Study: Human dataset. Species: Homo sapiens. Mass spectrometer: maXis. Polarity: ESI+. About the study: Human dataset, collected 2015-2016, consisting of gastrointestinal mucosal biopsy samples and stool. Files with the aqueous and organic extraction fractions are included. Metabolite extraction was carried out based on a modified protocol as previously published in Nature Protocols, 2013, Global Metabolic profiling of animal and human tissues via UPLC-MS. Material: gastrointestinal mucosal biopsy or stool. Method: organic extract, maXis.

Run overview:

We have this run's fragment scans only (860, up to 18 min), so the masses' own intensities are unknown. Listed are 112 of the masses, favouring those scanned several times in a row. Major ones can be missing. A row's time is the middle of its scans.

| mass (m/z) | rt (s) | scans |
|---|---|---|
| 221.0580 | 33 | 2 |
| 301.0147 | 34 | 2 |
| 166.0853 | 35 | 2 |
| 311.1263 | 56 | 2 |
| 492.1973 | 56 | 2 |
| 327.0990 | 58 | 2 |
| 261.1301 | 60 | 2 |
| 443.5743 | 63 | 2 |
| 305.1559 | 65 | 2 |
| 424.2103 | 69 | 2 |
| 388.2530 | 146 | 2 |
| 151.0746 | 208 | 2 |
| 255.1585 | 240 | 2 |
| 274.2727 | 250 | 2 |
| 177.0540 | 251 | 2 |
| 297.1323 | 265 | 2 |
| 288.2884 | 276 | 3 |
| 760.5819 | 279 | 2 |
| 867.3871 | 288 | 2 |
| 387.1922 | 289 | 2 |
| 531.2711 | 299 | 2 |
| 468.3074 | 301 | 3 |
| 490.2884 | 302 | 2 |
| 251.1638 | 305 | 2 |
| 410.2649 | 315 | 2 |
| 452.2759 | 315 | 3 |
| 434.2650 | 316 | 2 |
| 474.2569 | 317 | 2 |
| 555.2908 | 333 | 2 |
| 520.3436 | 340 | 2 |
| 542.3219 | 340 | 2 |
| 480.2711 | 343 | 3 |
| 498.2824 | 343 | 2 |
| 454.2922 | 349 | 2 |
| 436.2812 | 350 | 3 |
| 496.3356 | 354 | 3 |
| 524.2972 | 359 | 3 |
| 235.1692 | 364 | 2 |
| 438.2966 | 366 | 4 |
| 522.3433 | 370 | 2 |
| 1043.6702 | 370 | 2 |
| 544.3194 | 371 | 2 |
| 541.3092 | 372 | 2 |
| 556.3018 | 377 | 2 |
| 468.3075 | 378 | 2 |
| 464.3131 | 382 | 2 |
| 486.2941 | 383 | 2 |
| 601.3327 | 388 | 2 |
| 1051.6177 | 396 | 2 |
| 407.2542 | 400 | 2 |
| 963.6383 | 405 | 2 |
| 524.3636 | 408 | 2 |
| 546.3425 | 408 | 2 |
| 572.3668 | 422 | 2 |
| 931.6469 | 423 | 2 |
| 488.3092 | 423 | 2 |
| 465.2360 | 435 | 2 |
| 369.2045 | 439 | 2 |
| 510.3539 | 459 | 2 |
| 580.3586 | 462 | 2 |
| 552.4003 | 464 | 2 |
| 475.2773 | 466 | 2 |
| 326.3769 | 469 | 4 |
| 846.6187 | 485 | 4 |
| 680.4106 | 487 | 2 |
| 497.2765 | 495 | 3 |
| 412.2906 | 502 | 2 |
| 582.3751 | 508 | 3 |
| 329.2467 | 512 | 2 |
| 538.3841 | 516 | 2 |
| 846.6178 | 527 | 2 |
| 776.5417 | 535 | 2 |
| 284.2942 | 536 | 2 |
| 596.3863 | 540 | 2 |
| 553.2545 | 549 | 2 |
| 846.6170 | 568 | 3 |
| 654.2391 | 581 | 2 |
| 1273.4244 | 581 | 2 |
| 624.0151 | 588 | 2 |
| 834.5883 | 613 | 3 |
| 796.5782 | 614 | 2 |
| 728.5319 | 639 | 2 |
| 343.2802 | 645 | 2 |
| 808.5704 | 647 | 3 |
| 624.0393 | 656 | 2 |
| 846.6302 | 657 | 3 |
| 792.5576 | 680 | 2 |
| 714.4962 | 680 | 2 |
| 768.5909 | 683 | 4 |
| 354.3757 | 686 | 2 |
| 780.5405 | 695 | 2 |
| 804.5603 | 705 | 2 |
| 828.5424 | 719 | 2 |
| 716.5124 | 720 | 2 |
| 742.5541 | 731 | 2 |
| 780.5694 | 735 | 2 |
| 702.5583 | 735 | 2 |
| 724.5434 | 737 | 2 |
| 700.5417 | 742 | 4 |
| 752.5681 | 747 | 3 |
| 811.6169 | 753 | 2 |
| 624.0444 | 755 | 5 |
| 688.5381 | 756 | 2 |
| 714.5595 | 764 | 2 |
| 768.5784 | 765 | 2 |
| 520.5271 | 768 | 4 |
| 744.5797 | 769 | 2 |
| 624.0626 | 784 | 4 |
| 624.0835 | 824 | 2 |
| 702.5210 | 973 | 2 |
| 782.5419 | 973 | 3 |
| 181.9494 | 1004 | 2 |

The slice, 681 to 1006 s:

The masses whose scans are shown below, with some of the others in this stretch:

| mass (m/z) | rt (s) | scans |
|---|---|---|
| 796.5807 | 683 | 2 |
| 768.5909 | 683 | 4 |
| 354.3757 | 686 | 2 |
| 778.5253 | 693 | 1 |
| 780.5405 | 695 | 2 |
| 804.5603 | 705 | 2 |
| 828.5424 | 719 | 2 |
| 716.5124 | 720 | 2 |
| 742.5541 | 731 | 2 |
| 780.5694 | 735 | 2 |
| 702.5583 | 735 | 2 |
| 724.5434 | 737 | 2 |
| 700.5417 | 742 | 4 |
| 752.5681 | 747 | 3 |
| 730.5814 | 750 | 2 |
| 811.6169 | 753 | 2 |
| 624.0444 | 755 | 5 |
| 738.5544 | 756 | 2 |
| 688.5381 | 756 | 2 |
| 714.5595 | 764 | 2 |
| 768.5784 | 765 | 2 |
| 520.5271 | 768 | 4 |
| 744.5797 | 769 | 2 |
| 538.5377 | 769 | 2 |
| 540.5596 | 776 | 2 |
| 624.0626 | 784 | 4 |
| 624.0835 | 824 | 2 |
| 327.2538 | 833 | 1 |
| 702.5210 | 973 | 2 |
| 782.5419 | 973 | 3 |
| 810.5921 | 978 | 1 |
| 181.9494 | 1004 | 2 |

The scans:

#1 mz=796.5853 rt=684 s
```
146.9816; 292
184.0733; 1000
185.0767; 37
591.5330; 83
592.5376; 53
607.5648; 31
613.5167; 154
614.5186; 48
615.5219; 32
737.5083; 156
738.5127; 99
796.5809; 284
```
Best ion formula, uncertain: C45H83NO8P+.
Peaks:
591.5330 C38H71O4+
613.5167 C40H69O4+
737.5083 C42H74O8P+ (loss of C3H9N)
796.5809 precursor

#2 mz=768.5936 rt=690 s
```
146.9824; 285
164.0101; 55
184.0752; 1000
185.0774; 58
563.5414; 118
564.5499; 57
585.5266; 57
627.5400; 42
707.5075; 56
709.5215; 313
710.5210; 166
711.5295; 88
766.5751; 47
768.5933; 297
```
Tentatively the lipid PC O-36:4 (C44H82NO7P, [M+H]+). This scan alone may not settle the call. Confidence 0.62.
Peaks:
146.9824 C4H4O4P+
164.0101 C4H7NO4P+
564.5499 C40H70N+
711.5295 C41H76O7P+ (loss of C3H7N)
768.5933 precursor

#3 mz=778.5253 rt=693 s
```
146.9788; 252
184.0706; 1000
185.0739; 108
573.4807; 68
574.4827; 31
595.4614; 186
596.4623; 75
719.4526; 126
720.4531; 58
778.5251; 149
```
Best ion formula, uncertain: C42H78NNaO8P+. Confidence 0.87. Class: Glycerophospholipids.
Peaks:
719.4526 C39H69NaO8P+ (loss of C3H9N)
778.5251 precursor

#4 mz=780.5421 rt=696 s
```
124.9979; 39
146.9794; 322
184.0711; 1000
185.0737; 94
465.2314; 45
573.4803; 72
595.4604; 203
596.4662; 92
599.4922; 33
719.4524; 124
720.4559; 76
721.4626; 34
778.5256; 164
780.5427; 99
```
Best ion formula, uncertain: C42H80NNaO8P+. This scan alone may not settle the call. Confidence 0.81.

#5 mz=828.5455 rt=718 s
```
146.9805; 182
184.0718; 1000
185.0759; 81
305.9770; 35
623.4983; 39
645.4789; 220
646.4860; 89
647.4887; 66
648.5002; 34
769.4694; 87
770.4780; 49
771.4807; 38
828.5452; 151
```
Best ion formula, uncertain: C46H80NNaO8P+. Confidence 0.89. Class: Glycerophospholipids.
Peaks:
146.9805 C2H5NaO4P+
769.4694 C43H71NaO8P+ (loss of C3H9N)
828.5452 precursor

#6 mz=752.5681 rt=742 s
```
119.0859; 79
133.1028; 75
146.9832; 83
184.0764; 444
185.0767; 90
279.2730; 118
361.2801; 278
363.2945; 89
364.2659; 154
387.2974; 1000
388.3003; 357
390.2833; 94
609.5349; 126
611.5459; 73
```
Low-mass fragments fit 119.0859 C9H11+.

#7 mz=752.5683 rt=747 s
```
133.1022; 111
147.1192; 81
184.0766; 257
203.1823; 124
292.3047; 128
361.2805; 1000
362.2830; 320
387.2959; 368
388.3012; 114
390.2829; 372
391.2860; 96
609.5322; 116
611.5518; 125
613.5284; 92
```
Precursor loses C2H8NO4P to 611.5518.

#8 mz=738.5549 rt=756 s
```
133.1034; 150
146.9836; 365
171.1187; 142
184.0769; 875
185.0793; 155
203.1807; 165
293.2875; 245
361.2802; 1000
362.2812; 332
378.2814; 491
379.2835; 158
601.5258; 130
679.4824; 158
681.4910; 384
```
Precursor loses C3H9N to 679.4824.

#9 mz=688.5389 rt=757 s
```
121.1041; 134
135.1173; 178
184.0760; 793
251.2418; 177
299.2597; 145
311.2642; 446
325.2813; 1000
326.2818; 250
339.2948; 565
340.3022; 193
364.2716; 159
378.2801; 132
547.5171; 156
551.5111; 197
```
Precursor loses C2H8NO4P to 547.5171. Low-mass fragments fit 135.1173 C10H15+.

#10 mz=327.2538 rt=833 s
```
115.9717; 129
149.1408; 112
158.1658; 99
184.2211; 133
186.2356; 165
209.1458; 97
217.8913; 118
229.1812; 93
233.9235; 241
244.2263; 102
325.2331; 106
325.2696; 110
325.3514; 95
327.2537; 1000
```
Precursor loses C2H8NO4P to 186.2356.

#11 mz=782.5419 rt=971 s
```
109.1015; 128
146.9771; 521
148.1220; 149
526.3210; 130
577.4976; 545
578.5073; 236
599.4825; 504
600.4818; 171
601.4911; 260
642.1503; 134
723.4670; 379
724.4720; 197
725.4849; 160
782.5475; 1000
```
Precursor loses C3H9N to 723.4670. Low-mass fragments fit 109.1015 C8H13+.

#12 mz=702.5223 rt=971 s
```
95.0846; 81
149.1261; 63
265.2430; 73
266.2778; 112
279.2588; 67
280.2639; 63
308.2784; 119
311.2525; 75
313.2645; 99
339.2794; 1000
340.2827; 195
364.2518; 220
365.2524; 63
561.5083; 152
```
Low-mass fragments fit 95.0846 C7H11+.

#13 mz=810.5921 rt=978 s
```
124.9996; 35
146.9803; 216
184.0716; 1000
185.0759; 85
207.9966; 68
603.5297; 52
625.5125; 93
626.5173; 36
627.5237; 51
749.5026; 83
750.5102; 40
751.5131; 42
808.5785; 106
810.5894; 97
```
Likely formula C46H84NO8P ([M+H]+, ion C46H85NO8P+). Confidence 0.96. Class: Glycerophospholipids.
Peaks:
603.5297 C39H71O4+
810.5894 precursor

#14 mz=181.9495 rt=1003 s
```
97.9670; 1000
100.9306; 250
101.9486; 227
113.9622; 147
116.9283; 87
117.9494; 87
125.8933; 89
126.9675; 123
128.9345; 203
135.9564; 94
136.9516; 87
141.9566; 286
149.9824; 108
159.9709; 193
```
Likely inorganic or metal-containing ion. This scan alone may not settle the call. Confidence 0.71.

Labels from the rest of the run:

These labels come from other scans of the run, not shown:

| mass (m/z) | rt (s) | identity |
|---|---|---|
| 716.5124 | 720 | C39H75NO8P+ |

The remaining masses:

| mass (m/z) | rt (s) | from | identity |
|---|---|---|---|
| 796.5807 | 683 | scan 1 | tentatively C45H83NO8P+ |
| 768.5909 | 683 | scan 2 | tentatively PC O-36:4, C44H82NO7P [M+H]+ |
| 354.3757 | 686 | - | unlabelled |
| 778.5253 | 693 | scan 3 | tentatively C42H78NNaO8P+ |
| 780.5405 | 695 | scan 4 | tentatively C42H80NNaO8P+ |
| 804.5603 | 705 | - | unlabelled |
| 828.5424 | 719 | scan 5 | tentatively C46H80NNaO8P+ |
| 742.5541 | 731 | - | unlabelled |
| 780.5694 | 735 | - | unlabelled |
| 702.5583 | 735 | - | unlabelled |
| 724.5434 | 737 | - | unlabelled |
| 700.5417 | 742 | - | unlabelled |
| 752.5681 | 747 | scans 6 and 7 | unlabelled |
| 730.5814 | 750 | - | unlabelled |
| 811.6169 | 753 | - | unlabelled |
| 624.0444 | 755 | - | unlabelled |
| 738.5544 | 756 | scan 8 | unlabelled |
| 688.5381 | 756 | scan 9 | unlabelled |
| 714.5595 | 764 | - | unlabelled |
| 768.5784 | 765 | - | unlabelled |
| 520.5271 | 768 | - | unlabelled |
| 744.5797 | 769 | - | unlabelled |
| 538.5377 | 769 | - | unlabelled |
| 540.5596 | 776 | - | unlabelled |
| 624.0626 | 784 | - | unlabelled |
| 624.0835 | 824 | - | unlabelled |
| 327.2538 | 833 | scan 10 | unlabelled |
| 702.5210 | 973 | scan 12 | unlabelled |
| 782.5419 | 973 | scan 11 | unlabelled |
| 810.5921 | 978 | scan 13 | probably C46H84NO8P [M+H]+ |
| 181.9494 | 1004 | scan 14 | probably an inorganic or metal-containing ion |